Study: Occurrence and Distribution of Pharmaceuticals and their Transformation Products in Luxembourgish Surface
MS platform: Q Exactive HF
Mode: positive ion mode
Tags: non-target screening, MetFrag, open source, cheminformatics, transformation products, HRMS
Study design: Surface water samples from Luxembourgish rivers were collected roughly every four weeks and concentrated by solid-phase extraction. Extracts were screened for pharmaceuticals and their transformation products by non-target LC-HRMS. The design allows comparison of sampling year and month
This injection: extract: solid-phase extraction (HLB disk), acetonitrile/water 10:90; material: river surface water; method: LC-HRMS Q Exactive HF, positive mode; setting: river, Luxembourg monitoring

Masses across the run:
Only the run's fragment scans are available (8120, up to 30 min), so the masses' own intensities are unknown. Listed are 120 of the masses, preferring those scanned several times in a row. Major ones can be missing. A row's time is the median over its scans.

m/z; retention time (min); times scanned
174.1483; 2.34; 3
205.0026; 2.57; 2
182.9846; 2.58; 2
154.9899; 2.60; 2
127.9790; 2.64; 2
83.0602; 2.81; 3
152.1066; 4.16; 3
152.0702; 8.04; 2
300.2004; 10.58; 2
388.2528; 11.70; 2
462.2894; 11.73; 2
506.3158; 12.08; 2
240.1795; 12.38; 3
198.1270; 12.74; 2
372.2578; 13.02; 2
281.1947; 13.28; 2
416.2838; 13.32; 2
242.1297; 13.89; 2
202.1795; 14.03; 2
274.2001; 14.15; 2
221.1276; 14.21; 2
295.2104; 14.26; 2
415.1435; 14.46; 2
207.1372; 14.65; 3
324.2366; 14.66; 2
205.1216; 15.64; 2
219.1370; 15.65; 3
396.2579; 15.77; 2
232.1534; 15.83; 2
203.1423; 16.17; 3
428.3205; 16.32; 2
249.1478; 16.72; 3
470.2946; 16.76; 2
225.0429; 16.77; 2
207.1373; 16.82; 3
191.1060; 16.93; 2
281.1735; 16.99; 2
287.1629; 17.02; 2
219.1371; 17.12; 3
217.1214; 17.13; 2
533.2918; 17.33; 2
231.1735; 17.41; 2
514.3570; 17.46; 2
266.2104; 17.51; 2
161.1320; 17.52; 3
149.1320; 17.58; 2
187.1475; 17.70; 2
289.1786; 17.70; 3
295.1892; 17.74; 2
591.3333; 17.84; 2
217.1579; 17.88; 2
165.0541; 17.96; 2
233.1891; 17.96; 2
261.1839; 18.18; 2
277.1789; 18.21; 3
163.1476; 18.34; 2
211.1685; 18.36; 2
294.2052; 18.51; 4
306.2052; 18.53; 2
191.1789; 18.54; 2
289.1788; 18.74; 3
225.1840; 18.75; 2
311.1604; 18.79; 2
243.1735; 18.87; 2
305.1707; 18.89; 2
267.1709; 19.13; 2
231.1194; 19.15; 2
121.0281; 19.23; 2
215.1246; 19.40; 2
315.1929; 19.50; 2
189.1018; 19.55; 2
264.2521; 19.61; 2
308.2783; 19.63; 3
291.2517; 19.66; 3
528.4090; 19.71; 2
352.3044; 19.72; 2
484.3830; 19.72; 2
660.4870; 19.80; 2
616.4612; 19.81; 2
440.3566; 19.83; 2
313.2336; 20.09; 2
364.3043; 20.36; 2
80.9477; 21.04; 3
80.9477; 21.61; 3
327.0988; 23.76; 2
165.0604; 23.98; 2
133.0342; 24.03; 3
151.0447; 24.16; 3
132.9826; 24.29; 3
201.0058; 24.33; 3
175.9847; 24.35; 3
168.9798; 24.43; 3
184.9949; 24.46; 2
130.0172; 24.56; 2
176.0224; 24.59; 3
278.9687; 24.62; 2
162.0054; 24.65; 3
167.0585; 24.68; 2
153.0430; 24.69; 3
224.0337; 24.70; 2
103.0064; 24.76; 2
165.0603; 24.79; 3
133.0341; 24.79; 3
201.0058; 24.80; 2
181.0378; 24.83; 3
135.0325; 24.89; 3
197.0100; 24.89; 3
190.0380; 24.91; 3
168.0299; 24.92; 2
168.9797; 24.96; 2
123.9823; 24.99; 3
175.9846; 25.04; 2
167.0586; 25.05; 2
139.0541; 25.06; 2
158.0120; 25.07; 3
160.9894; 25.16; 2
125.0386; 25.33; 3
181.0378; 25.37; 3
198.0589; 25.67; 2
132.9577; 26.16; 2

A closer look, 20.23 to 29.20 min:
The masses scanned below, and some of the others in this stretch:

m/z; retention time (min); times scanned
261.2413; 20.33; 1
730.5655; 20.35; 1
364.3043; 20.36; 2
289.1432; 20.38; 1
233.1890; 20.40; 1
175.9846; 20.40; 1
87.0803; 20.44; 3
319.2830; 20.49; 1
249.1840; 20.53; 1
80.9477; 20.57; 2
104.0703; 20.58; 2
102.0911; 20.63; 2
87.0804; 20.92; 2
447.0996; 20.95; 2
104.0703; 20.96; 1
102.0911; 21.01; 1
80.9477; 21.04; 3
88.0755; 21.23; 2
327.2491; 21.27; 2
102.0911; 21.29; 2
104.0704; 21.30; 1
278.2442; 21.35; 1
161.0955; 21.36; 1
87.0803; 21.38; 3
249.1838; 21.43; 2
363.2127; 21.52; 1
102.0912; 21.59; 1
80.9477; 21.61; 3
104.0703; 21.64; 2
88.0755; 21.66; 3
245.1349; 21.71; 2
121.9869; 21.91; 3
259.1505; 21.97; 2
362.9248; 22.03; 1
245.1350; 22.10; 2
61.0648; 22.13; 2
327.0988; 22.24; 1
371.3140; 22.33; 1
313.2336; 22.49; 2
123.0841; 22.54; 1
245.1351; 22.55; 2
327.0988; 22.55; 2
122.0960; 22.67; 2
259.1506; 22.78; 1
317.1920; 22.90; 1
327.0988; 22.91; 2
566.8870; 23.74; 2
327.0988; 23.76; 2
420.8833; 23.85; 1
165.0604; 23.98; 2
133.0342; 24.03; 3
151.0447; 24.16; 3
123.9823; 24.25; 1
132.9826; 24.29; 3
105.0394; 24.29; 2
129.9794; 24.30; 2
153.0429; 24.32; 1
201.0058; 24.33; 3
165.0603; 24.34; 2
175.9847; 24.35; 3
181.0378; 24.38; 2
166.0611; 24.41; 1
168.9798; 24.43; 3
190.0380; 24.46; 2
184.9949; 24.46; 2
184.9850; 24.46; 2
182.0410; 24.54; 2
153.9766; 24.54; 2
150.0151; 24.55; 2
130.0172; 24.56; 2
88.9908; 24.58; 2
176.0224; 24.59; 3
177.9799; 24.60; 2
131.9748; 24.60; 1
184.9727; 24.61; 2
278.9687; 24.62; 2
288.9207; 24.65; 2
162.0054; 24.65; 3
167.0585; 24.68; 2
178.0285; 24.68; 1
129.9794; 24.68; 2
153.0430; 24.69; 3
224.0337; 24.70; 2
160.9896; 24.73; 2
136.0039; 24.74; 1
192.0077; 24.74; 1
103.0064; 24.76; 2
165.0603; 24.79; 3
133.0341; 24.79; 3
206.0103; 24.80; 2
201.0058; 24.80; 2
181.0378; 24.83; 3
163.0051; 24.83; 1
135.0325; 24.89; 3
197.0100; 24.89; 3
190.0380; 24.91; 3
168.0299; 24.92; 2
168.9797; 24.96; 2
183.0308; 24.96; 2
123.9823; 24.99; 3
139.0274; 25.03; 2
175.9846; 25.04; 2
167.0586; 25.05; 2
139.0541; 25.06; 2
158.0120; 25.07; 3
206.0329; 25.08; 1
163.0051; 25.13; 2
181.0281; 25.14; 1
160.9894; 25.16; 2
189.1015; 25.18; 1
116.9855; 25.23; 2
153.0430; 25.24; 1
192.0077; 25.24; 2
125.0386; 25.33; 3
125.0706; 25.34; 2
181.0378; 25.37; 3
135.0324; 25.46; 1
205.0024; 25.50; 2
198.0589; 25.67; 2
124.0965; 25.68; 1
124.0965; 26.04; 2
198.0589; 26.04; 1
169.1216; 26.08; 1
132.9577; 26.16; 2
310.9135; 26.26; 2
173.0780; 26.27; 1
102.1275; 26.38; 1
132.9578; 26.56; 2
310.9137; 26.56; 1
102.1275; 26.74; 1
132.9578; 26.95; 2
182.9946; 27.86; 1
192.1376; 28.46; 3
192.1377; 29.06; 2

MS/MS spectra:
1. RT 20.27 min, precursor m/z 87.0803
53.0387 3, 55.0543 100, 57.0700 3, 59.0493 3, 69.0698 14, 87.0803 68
Ion C5H11O+, likely [M+H]+ of C5H10O; structure open. (p = 1.00). Likely class: Organooxygen compounds.
Annotated peaks:
55.0543 C4H7+ loss of CH4O
69.0698 C5H9+ loss of H2O
87.0803 precursor
Structure candidates for C5H10O [M+H]+, most likely first:
Pentanal, CCCCC=O, p=6%
2-Pentanone, CCCC(C)=O, p=5%
Isovaleraldehyde, CC(C)CC=O, p=5%
other, p=84%

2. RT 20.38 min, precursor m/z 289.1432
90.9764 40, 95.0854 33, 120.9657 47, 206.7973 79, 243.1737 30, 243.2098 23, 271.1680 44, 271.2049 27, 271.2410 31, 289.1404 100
Fragments with one fitting formula: 95.0854 C7H11+.

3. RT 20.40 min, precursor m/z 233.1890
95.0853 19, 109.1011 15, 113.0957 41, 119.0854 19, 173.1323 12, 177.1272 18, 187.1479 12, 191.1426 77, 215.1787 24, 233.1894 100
Ion formula C16H25O+; adduct and structure open. (p = 1.00).
Annotated peaks:
95.0853 C7H11+
109.1011 C8H13+
113.0957 C7H13O+
119.0854 C9H11+
173.1323 C13H17+ loss of C3H8O
177.1272 C12H17O+ loss of C4H8
187.1479 C14H19+ loss of C2H6O
191.1426 C13H19O+ loss of C3H6
215.1787 C16H23+ loss of H2O
233.1894 precursor

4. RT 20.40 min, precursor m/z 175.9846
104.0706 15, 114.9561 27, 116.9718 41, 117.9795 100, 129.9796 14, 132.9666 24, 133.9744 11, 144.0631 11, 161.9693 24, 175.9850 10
Reads as inorganic or metal-containing ion. (p = 0.80)

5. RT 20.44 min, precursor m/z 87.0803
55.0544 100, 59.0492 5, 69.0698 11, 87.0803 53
Ion C5H11O+, likely [M+H]+ of C5H10O; structure open. (p = 1.00). Likely class: Organooxygen compounds.
Annotated peaks:
55.0544 C4H7+ loss of CH4O
59.0492 C3H7O+ loss of C2H4
69.0698 C5H9+ loss of H2O
87.0803 precursor
Structure candidates for C5H10O [M+H]+, most likely first:
Pentanal, CCCCC=O, p=6%
2-Pentanone, CCCC(C)=O, p=5%
Isovaleraldehyde, CC(C)CC=O, p=5%
other, p=84%

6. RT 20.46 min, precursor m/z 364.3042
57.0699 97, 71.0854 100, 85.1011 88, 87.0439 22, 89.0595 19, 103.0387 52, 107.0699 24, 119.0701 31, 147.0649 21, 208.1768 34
Ion C19H42NO5+, likely [M+NH4]+ of C19H38O5; structure open. (p = 0.95).
Annotated peaks:
57.0699 C4H9+
71.0854 C5H11+
85.1011 C6H13+
87.0439 C4H7O2+
103.0387 C4H7O3+
107.0699 C4H11O3+
119.0701 C5H11O3+
147.0649 C6H11O4+
Structure candidates for C19H38O5 [M+NH4]+, most likely first:
2-[2-(2-tridecoxyethoxy)ethoxy]acetic acid, CCCCCCCCCCCCCOCCOCCOCC(=O)O, p=36%
other, p=64%

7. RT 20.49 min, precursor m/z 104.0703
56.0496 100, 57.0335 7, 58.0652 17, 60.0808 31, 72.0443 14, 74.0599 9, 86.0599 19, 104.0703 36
Ion formula C4H10NO2+; adduct and structure open. (p = 1.00).
Annotated peaks:
56.0496 C3H6N+ loss of CH4O2
57.0335 C3H5O+ loss of CH5NO
58.0652 C3H8N+ loss of CH2O2
60.0808 C3H10N+ loss of CO2
72.0443 C3H6NO+ loss of CH4O
74.0599 C3H8NO+ loss of CH2O
86.0599 C4H8NO+ loss of H2O
104.0703 precursor

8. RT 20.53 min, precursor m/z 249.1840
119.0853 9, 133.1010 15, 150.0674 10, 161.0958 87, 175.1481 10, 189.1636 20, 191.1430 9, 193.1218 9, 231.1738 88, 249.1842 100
Ion formula C16H25O2+; adduct and structure open. (p = 1.00).
Annotated peaks:
119.0853 C9H11+
133.1010 C10H13+
150.0674 C9H10O2+•
161.0958 C11H13O+ loss of C5H12O
175.1481 C13H19+ loss of C3H6O2
189.1636 C14H21+ loss of C2H4O2
191.1430 C13H19O+ loss of C3H6O
193.1218 C12H17O2+ loss of C4H8
231.1738 C16H23O+ loss of H2O
249.1842 precursor

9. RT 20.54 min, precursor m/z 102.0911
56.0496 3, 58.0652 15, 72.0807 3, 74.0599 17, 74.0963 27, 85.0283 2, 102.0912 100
Ion formula C5H12NO+; adduct and structure open. (p = 1.00).
Annotated peaks:
56.0496 C3H6N+ loss of C2H6O
58.0652 C3H8N+ loss of C2H4O
72.0807 C4H10N+ loss of CH2O
74.0599 C3H8NO+ loss of C2H4
74.0963 C4H12N+ loss of CO
102.0912 precursor

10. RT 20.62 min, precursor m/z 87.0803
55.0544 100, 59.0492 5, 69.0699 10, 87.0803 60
Ion C5H11O+, likely [M+H]+ of C5H10O; structure open. (p = 1.00). Likely class: Organooxygen compounds.
Annotated peaks:
55.0544 C4H7+ loss of CH4O
59.0492 C3H7O+ loss of C2H4
69.0699 C5H9+ loss of H2O
87.0803 precursor
Structure candidates for C5H10O [M+H]+, most likely first:
Pentanal, CCCCC=O, p=6%
2-Pentanone, CCCC(C)=O, p=5%
Isovaleraldehyde, CC(C)CC=O, p=5%
other, p=84%

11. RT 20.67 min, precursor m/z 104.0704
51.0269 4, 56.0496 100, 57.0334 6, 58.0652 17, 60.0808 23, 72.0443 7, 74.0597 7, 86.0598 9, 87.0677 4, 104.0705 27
Ion formula C4H10NO2+; adduct and structure open. (p = 1.00).
Annotated peaks:
56.0496 C3H6N+ loss of CH4O2
57.0334 C3H5O+ loss of CH5NO
58.0652 C3H8N+ loss of CH2O2
60.0808 C3H10N+ loss of CO2
72.0443 C3H6NO+ loss of CH4O
74.0597 C3H8NO+ loss of CH2O
86.0598 C4H8NO+ loss of H2O
104.0705 precursor

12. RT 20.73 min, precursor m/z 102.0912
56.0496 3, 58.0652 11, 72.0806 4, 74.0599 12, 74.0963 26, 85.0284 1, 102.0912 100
Ion formula C5H12NO+; adduct and structure open. (p = 1.00).
Annotated peaks:
56.0496 C3H6N+ loss of C2H6O
58.0652 C3H8N+ loss of C2H4O
72.0806 C4H10N+ loss of CH2O
74.0599 C3H8NO+ loss of C2H4
74.0963 C4H12N+ loss of CO
102.0912 precursor

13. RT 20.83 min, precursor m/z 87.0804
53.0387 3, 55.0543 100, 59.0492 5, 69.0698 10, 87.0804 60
Ion C5H11O+, likely [M+H]+ of C5H10O; structure open. (p = 1.00).
Annotated peaks:
55.0543 C4H7+ loss of CH4O
59.0492 C3H7O+ loss of C2H4
69.0698 C5H9+ loss of H2O
87.0804 precursor
Structure candidates for C5H10O [M+H]+, most likely first:
Pentanal, CCCCC=O, p=6%
2-Pentanone, CCCC(C)=O, p=5%
Isovaleraldehyde, CC(C)CC=O, p=5%
other, p=84%

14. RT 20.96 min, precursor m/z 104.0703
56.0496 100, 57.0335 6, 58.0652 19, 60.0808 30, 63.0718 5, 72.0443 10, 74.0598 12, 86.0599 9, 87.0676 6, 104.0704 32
Ion formula C4H10NO2+; adduct and structure open. (p = 1.00).
Annotated peaks:
56.0496 C3H6N+ loss of CH4O2
57.0335 C3H5O+ loss of CH5NO
58.0652 C3H8N+ loss of CH2O2
60.0808 C3H10N+ loss of CO2
72.0443 C3H6NO+ loss of CH4O
74.0598 C3H8NO+ loss of CH2O
86.0599 C4H8NO+ loss of H2O
104.0704 precursor

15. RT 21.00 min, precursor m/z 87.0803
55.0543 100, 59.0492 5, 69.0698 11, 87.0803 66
Ion C5H11O+, likely [M+H]+ of C5H10O; structure open. (p = 1.00). Likely class: Organooxygen compounds.
Annotated peaks:
55.0543 C4H7+ loss of CH4O
59.0492 C3H7O+ loss of C2H4
69.0698 C5H9+ loss of H2O
87.0803 precursor
Structure candidates for C5H10O [M+H]+, most likely first:
Pentanal, CCCCC=O, p=6%
2-Pentanone, CCCC(C)=O, p=5%
Isovaleraldehyde, CC(C)CC=O, p=5%
other, p=84%

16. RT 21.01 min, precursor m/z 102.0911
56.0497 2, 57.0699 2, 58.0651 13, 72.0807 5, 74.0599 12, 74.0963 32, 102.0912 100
Ion formula C5H12NO+; adduct and structure open. (p = 1.00).
Annotated peaks:
56.0497 C3H6N+ loss of C2H6O
57.0699 C4H9+ loss of CH3NO
58.0651 C3H8N+ loss of C2H4O
72.0807 C4H10N+ loss of CH2O
74.0599 C3H8NO+ loss of C2H4
74.0963 C4H12N+ loss of CO
102.0912 precursor

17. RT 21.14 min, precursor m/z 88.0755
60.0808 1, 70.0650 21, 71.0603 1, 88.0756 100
Ion C4H10NO+, likely [M+H]+ of C4H9NO; structure open. (p = 0.98).
Annotated peaks:
60.0808 C3H10N+ loss of CO
70.0650 C4H8N+ loss of H2O
88.0756 precursor
Structure candidates for C4H9NO [M+H]+, most likely first:
Morpholine, C1COCCN1, p=32%
2-(1-Aziridinyl)ethanol, OCCN1CC1, p=9%
Dimethylacetamide, CC(=O)N(C)C, p=4%
other, p=55%

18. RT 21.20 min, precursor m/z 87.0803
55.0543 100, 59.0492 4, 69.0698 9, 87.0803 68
Ion C5H11O+, likely [M+H]+ of C5H10O; structure open. (p = 1.00). Likely class: Organooxygen compounds.
Annotated peaks:
55.0543 C4H7+ loss of CH4O
59.0492 C3H7O+ loss of C2H4
69.0698 C5H9+ loss of H2O
87.0803 precursor
Structure candidates for C5H10O [M+H]+, most likely first:
Pentanal, CCCCC=O, p=6%
2-Pentanone, CCCC(C)=O, p=5%
Isovaleraldehyde, CC(C)CC=O, p=5%
other, p=84%

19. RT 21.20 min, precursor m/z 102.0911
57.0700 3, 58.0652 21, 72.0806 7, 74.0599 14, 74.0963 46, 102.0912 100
Ion formula C5H12NO+; adduct and structure open. (p = 0.94).
Annotated peaks:
57.0700 C4H9+ loss of CH3NO
58.0652 C3H8N+ loss of C2H4O
72.0806 C4H10N+ loss of CH2O
74.0599 C3H8NO+ loss of C2H4
74.0963 C4H12N+ loss of CO
102.0912 precursor

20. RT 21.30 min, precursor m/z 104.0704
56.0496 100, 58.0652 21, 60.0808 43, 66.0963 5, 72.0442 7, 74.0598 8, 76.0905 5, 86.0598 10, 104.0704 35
Ion formula C4H10NO2+; adduct and structure open. (p = 1.00).
Annotated peaks:
56.0496 C3H6N+ loss of CH4O2
58.0652 C3H8N+ loss of CH2O2
60.0808 C3H10N+ loss of CO2
72.0442 C3H6NO+ loss of CH4O
74.0598 C3H8NO+ loss of CH2O
86.0598 C4H8NO+ loss of H2O
104.0704 precursor

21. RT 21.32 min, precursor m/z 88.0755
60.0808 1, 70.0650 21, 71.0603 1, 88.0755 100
Ion C4H10NO+, likely [M+H]+ of C4H9NO; structure open. (p = 0.97).
Annotated peaks:
60.0808 C3H10N+ loss of CO
70.0650 C4H8N+ loss of H2O
88.0755 precursor
Structure candidates for C4H9NO [M+H]+, most likely first:
Morpholine, C1COCCN1, p=33%
2-(1-Aziridinyl)ethanol, OCCN1CC1, p=6%
other, p=61%

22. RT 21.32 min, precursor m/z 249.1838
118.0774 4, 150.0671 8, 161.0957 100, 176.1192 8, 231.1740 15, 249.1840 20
Best ion formula, uncertain: C16H25O2+. (p = 0.86).
Annotated peaks:
161.0957 C11H13O+ loss of C5H12O
231.1740 C16H23O+ loss of H2O
249.1840 precursor

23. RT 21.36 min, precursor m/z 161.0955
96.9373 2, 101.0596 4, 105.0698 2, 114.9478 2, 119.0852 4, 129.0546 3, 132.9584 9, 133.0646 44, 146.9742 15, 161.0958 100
Ion formula C11H13O+; adduct and structure open. (p = 1.00).
Annotated peaks:
105.0698 C8H9+ loss of C3H4O
119.0852 C9H11+ loss of C2H2O
133.0646 C9H9O+ loss of C2H4
161.0958 precursor

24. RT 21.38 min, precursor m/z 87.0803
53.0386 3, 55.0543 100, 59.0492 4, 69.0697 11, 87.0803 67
Ion C5H11O+, likely [M+H]+ of C5H10O; structure open. (p = 1.00). Likely class: Organooxygen compounds.
Annotated peaks:
55.0543 C4H7+ loss of CH4O
69.0697 C5H9+ loss of H2O
87.0803 precursor
Structure candidates for C5H10O [M+H]+, most likely first:
Pentanal, CCCCC=O, p=6%
2-Pentanone, CCCC(C)=O, p=5%
Isovaleraldehyde, CC(C)CC=O, p=5%
other, p=84%

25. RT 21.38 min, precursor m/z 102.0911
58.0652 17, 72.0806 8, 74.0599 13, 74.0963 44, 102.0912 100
Ion formula C5H12NO+; adduct and structure open. (p = 0.94).
Annotated peaks:
58.0652 C3H8N+ loss of C2H4O
72.0806 C4H10N+ loss of CH2O
74.0599 C3H8NO+ loss of C2H4
74.0963 C4H12N+ loss of CO
102.0912 precursor

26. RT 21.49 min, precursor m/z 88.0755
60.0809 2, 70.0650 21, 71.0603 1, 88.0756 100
Ion C4H10NO+, likely [M+H]+ of C4H9NO; structure open. (p = 0.98).
Annotated peaks:
60.0809 C3H10N+ loss of CO
70.0650 C4H8N+ loss of H2O
88.0756 precursor
Structure candidates for C4H9NO [M+H]+, most likely first:
Morpholine, C1COCCN1, p=32%
2-(1-Aziridinyl)ethanol, OCCN1CC1, p=9%
Dimethylacetamide, CC(=O)N(C)C, p=4%
other, p=55%

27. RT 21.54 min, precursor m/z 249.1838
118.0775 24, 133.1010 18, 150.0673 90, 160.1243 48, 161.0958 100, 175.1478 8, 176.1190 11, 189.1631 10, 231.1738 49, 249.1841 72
Best ion formula, uncertain: C16H25O2+. (p = 0.86).
Annotated peaks:
118.0775 C9H10+•
133.1010 C10H13+
150.0673 C9H10O2+•
160.1243 C12H16+•
161.0958 C11H13O+ loss of C5H12O
175.1478 C13H19+ loss of C3H6O2
176.1190 C12H16O+•
189.1631 C14H21+ loss of C2H4O2
231.1738 C16H23O+ loss of H2O
249.1841 precursor

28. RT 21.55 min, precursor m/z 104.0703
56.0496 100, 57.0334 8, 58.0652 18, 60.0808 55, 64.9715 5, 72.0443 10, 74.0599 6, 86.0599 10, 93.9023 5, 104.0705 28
Ion formula C4H10NO2+; adduct and structure open. (p = 1.00).
Annotated peaks:
56.0496 C3H6N+ loss of CH4O2
57.0334 C3H5O+ loss of CH5NO
58.0652 C3H8N+ loss of CH2O2
60.0808 C3H10N+ loss of CO2
72.0443 C3H6NO+ loss of CH4O
74.0599 C3H8NO+ loss of CH2O
86.0599 C4H8NO+ loss of H2O
104.0705 precursor

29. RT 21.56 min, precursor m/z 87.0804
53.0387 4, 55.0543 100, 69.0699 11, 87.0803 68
Ion C5H11O+, likely [M+H]+ of C5H10O; structure open. (p = 1.00).
Annotated peaks:
53.0387 C4H5+
55.0543 C4H7+ loss of CH4O
69.0699 C5H9+ loss of H2O
87.0803 precursor
Structure candidates for C5H10O [M+H]+, most likely first:
Pentanal, CCCCC=O, p=6%
2-Pentanone, CCCC(C)=O, p=5%
Isovaleraldehyde, CC(C)CC=O, p=5%
other, p=84%

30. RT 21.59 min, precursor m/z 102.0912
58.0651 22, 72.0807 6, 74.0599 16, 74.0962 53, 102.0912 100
Ion formula C5H12NO+; adduct and structure open. (p = 0.94).
Annotated peaks:
58.0651 C3H8N+ loss of C2H4O
72.0807 C4H10N+ loss of CH2O
74.0599 C3H8NO+ loss of C2H4
74.0962 C4H12N+ loss of CO
102.0912 precursor

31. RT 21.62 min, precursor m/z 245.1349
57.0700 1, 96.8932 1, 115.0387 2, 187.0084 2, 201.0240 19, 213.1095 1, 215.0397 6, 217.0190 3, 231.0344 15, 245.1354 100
Fragments with one fitting formula: 57.0700 C4H9+.

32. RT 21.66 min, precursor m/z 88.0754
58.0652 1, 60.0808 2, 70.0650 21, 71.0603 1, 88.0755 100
Ion C4H10NO+, likely [M+H]+ of C4H9NO; structure open. (p = 0.98).
Annotated peaks:
60.0808 C3H10N+ loss of CO
70.0650 C4H8N+ loss of H2O
88.0755 precursor
Structure candidates for C4H9NO [M+H]+, most likely first:
Morpholine, C1COCCN1, p=32%
2-(1-Aziridinyl)ethanol, OCCN1CC1, p=9%
Dimethylacetamide, CC(=O)N(C)C, p=4%
other, p=55%

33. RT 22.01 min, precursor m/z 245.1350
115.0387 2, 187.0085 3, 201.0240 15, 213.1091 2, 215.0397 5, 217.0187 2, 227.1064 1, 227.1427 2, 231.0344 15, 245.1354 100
Losses from the precursor: CH4O to 213.1091.

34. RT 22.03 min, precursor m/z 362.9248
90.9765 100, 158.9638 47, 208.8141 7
Reads as salt cluster ion. (p = 0.94)

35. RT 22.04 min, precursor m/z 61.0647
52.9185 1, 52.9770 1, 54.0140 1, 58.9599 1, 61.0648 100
Ion C3H9O+, likely [M+H]+ of C3H8O; structure open.

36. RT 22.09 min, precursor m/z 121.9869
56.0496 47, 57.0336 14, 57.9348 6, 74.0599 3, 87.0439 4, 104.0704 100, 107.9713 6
Reads as inorganic or metal-containing ion. This scan alone may not settle the call. (p = 0.74)

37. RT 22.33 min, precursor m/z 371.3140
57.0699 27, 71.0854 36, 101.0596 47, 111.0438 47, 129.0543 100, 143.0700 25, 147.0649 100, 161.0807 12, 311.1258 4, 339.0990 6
Tentative: Di(2-ethylhexyl) adipate (C22H42O4, [M+H]+), CCCCC(CC)COC(=O)CCCCC(=O)OCC(CC)CCCC, or a close isomer. Compound class: Lipids and lipid-like molecules > Fatty Acyls.
Annotated peaks:
57.0699 C4H9+
71.0854 C5H11+
101.0596 C5H9O2+
111.0438 C6H7O2+
129.0543 C6H9O3+
143.0700 C7H11O3+
147.0649 C6H11O4+
161.0807 C7H13O4+

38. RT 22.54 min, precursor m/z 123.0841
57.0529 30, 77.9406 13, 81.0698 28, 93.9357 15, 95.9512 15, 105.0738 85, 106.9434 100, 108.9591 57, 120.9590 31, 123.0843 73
Reads as inorganic or metal-containing ion. This scan alone may not settle the call. (p = 0.78)

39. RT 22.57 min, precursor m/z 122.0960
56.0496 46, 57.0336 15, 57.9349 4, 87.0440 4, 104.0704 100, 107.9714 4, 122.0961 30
Ion formula C8H12N+; adduct and structure open.

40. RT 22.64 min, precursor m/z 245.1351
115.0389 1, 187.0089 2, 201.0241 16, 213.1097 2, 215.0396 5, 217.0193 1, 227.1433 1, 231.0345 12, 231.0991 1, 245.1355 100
Losses from the precursor: CH4O to 213.1097.

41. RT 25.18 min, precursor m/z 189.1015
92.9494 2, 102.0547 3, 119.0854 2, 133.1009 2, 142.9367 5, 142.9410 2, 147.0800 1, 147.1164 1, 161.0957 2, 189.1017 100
Best ion formula, uncertain: C11H13N2O+. This spectrum alone may not be enough to confirm it.

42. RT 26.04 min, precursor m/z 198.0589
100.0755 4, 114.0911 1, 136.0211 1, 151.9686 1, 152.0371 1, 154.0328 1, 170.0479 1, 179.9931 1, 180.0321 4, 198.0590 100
Best ion formula, uncertain: C6H13FNO3S+.

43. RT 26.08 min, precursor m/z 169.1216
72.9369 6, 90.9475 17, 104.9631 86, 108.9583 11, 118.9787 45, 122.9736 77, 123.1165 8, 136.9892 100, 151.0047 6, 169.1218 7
Ion C10H17O2+, likely [M+H]+ of C10H16O2; structure open. Some main peaks are unassigned, so the spectrum may be mixed.

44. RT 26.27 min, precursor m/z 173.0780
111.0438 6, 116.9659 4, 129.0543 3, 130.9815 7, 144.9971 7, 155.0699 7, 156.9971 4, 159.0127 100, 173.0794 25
Best ion formula, uncertain: C6H14NaO4+. Another ion of the same compound would help confirm this. Some main peaks are unassigned, so the spectrum may be mixed.

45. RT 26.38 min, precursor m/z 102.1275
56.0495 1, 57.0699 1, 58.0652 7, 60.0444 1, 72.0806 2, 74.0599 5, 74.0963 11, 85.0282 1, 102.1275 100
Ion C6H16N+, likely [M+H]+ of C6H15N; structure open. (p = 0.96). Likely class: Organonitrogen compounds.
Annotated peaks:
57.0699 C4H9+ loss of C2H7N
58.0652 C3H8N+ loss of C3H8
72.0806 C4H10N+ loss of C2H6
74.0963 C4H12N+ loss of C2H4
102.1275 precursor
Structure candidates for C6H15N [M+H]+, most likely first:
Triethylamine, CCN(CC)CC, p=43%
other, p=57%

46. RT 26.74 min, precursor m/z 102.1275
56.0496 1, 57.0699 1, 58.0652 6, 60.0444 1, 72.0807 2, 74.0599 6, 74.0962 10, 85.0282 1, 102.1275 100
Ion C6H16N+, likely [M+H]+ of C6H15N; structure open. (p = 0.97).
Annotated peaks:
57.0699 C4H9+ loss of C2H7N
58.0652 C3H8N+ loss of C3H8
72.0807 C4H10N+ loss of C2H6
74.0962 C4H12N+ loss of C2H4
102.1275 precursor
Structure candidates for C6H15N [M+H]+, most likely first:
Triethylamine, CCN(CC)CC, p=44%
other, p=56%

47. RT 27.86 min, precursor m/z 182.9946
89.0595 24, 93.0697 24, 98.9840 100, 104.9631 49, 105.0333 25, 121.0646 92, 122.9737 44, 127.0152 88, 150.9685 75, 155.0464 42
Reads as iron adduct ion (FeC3H11O5+). (p = 0.94)

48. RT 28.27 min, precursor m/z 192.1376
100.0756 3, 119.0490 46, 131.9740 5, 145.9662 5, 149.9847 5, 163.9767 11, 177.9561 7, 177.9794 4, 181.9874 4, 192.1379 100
Ion formula C12H18NO+; adduct and structure open. (p = 1.00).
Annotated peaks:
100.0756 C5H10NO+ loss of C7H8
119.0490 C8H7O+ loss of C4H11N
192.1379 precursor

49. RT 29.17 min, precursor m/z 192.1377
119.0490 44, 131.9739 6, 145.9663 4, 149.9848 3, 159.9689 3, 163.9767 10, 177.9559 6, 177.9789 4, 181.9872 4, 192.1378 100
Ion formula C12H18NO+; adduct and structure open. (p = 1.00). Likely class: Benzene and substituted derivatives.
Annotated peaks:
119.0490 C8H7O+ loss of C4H11N
192.1378 precursor

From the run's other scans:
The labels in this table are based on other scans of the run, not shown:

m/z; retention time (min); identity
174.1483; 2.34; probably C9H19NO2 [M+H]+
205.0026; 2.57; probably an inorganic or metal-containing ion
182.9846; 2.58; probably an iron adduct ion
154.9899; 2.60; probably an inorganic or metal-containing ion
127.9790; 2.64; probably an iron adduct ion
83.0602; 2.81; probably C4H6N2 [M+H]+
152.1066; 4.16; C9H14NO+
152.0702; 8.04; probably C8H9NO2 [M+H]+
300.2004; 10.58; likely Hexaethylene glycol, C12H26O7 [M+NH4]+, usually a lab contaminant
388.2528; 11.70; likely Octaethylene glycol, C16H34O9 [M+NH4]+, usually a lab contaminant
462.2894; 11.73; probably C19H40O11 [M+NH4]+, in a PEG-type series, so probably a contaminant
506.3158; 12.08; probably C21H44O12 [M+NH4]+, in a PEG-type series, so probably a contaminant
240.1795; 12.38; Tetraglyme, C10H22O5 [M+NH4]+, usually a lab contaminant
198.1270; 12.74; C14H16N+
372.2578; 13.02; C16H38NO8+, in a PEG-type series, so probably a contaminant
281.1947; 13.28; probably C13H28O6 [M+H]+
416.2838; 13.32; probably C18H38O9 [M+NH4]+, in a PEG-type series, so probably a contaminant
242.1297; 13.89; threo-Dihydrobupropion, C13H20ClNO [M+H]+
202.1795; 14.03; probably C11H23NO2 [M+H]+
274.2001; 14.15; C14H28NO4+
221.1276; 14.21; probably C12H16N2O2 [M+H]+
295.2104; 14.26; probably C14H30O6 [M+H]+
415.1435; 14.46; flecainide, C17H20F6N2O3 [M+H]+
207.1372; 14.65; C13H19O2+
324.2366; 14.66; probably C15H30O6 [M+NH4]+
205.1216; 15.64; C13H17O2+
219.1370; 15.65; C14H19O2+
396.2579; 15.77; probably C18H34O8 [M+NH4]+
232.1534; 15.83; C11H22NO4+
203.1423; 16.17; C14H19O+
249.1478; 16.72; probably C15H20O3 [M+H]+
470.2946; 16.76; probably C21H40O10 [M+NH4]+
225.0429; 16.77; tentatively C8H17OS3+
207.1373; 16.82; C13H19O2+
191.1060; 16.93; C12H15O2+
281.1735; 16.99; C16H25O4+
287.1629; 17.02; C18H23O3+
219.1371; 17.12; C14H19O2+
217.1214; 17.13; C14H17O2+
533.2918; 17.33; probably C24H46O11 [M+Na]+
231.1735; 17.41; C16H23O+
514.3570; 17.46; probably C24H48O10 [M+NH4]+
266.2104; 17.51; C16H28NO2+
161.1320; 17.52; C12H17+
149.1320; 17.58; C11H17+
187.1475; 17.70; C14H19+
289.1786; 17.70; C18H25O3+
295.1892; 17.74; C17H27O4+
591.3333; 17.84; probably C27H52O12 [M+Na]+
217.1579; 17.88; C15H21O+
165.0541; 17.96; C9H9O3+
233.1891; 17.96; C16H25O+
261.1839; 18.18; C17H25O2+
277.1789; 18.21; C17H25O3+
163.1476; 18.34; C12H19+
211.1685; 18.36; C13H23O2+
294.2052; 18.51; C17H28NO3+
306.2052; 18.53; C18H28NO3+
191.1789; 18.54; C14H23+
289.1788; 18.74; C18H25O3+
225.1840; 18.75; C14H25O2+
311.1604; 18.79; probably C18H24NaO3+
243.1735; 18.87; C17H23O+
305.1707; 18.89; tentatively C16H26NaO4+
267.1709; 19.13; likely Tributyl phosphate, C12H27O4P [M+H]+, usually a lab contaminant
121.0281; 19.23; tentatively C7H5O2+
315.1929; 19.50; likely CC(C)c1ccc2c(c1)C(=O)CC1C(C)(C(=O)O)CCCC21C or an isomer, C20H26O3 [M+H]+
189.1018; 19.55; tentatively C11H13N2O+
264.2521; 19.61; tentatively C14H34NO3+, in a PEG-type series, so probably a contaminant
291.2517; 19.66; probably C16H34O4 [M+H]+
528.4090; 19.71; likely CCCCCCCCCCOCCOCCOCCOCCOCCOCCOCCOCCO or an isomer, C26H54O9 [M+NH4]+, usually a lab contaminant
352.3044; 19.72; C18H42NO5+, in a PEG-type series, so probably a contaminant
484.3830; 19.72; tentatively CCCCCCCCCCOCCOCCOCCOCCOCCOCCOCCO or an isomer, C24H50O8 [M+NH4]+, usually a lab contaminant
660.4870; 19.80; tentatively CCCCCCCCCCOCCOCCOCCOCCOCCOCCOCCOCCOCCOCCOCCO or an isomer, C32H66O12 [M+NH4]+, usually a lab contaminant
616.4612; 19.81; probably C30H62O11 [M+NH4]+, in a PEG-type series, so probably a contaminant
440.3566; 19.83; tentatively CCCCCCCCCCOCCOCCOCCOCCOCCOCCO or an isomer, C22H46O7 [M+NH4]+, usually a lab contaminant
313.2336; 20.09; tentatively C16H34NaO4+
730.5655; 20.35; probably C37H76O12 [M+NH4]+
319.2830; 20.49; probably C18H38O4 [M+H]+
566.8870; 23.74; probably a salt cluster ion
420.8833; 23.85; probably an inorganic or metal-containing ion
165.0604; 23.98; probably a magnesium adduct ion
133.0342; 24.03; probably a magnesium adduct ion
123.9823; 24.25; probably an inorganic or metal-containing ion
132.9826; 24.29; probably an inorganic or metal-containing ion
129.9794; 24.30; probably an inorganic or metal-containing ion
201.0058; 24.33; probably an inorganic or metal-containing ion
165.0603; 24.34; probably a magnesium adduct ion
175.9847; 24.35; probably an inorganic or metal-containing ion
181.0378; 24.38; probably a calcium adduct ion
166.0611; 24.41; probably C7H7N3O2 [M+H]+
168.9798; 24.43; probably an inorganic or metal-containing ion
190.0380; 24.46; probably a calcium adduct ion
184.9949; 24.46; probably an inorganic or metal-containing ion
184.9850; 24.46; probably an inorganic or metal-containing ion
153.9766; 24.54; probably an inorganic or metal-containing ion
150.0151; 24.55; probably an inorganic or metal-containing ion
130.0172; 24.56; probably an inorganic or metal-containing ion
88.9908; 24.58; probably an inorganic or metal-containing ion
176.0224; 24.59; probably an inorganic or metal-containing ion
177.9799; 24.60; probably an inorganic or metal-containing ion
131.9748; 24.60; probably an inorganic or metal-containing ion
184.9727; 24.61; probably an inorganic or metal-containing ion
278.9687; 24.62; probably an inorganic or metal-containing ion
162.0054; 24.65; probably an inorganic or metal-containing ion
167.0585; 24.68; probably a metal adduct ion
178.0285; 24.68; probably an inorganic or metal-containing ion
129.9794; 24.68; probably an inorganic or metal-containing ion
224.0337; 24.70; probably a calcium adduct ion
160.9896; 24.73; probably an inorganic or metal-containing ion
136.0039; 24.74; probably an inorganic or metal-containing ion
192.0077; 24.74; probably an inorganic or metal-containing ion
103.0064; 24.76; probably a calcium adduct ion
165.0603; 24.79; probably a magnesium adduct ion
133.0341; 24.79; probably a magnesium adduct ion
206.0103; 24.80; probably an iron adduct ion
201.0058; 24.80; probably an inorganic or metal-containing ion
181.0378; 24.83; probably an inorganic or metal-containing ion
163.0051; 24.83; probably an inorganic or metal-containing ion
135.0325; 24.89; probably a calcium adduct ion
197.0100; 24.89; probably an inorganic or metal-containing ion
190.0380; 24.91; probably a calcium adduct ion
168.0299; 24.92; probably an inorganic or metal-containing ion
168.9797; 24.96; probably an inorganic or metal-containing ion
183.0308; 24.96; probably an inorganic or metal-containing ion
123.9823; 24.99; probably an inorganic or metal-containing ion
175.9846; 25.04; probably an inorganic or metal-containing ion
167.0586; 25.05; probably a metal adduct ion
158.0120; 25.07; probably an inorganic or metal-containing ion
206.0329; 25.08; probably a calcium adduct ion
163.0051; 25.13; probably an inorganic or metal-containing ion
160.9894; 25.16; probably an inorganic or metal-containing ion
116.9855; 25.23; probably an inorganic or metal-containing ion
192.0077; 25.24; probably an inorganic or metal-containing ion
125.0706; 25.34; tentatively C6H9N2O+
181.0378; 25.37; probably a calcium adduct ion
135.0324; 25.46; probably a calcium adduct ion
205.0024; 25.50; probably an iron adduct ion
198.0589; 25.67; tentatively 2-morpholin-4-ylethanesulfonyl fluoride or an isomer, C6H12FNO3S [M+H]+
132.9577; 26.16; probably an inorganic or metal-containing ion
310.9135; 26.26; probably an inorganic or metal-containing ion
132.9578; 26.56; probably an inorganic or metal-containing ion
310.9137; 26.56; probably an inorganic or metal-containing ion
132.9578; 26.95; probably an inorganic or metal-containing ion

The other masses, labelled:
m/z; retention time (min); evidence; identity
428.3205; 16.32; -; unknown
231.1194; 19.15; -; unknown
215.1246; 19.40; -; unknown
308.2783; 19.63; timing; probably [M+NH4]+ of the molecule that gives 291.2517 (C16H34O4)
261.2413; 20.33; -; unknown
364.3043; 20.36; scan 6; probably C19H38O5 [M+NH4]+
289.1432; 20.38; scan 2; unknown
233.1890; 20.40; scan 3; C16H25O+
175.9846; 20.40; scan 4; probably an inorganic or metal-containing ion
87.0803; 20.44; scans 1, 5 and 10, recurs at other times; probably C5H10O [M+H]+ (perhaps background, or a peak's tail)
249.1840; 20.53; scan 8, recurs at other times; C16H25O2+ (perhaps background, or a peak's tail)
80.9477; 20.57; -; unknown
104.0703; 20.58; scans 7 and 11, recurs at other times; C4H10NO2+ (perhaps background, or a peak's tail)
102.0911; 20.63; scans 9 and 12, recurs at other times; C5H12NO+ (perhaps background, or a peak's tail)
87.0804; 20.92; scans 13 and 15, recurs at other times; probably C5H10O [M+H]+ (perhaps background, or a peak's tail)
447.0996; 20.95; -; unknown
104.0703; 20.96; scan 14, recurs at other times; C4H10NO2+ (perhaps background, or a peak's tail)
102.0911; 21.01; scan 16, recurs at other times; C5H12NO+ (perhaps background, or a peak's tail)
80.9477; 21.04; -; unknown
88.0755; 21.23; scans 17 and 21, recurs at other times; probably C4H9NO [M+H]+ (perhaps background, or a peak's tail)
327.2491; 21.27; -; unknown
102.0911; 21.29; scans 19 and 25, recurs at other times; C5H12NO+ (perhaps background, or a peak's tail)
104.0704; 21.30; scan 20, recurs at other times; C4H10NO2+ (perhaps background, or a peak's tail)
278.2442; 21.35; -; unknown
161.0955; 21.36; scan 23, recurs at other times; C11H13O+ (perhaps background, or a peak's tail)
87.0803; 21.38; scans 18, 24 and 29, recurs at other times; probably C5H10O [M+H]+ (perhaps background, or a peak's tail)
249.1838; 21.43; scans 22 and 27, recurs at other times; tentatively C16H25O2+ (perhaps background, or a peak's tail)
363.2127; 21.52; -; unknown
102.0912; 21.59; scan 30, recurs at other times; C5H12NO+ (perhaps background, or a peak's tail)
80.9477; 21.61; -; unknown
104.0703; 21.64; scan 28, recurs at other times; C4H10NO2+ (perhaps background, or a peak's tail)
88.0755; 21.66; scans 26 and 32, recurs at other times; probably C4H9NO [M+H]+ (perhaps background, or a peak's tail)
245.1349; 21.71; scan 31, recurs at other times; unknown (perhaps background, or a peak's tail)
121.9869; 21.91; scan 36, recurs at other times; probably an inorganic or metal-containing ion (perhaps background, or a peak's tail)
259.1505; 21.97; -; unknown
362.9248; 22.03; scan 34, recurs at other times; probably a salt cluster ion (perhaps background, or a peak's tail)
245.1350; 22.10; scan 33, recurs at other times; unknown (perhaps background, or a peak's tail)
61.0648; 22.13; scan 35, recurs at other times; probably C3H8O [M+H]+ (perhaps background, or a peak's tail)
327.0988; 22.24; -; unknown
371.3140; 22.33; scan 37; tentatively Di(2-ethylhexyl) adipate or an isomer, C22H42O4 [M+H]+, usually a lab contaminant
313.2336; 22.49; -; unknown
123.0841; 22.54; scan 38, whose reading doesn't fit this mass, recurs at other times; unknown (perhaps background, or a peak's tail)
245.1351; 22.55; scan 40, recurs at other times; unknown (perhaps background, or a peak's tail)
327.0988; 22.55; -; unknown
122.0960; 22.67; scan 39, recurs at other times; probably C8H12N+ (perhaps background, or a peak's tail)
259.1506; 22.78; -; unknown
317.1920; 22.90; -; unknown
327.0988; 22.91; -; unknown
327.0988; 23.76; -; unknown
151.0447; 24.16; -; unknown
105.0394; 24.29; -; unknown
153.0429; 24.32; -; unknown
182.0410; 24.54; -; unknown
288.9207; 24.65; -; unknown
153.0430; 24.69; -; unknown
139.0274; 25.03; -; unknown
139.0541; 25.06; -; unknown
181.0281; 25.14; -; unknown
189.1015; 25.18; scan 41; tentatively C11H13N2O+
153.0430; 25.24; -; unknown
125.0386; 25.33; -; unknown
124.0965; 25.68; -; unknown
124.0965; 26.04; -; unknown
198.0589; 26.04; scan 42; tentatively C6H13FNO3S+
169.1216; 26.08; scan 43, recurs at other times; probably C10H16O2 [M+H]+ (the spectrum may be mixed) (perhaps background, or a peak's tail)
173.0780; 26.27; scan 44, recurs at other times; tentatively C6H14NaO4+ (the spectrum may be mixed) (perhaps background, or a peak's tail)
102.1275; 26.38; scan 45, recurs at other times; probably C6H15N [M+H]+ (perhaps background, or a peak's tail)
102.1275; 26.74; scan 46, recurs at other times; probably C6H15N [M+H]+ (perhaps background, or a peak's tail)
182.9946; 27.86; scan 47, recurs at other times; probably an iron adduct ion (perhaps background, or a peak's tail)
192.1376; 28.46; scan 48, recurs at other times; C12H18NO+ (perhaps background, or a peak's tail)
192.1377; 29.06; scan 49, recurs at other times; C12H18NO+ (perhaps background, or a peak's tail)

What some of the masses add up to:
- At 19.66 min, 2 masses probably come from one molecule, C16H34O4: 291.2517 [M+H]+ and 308.2783 [M+NH4]+.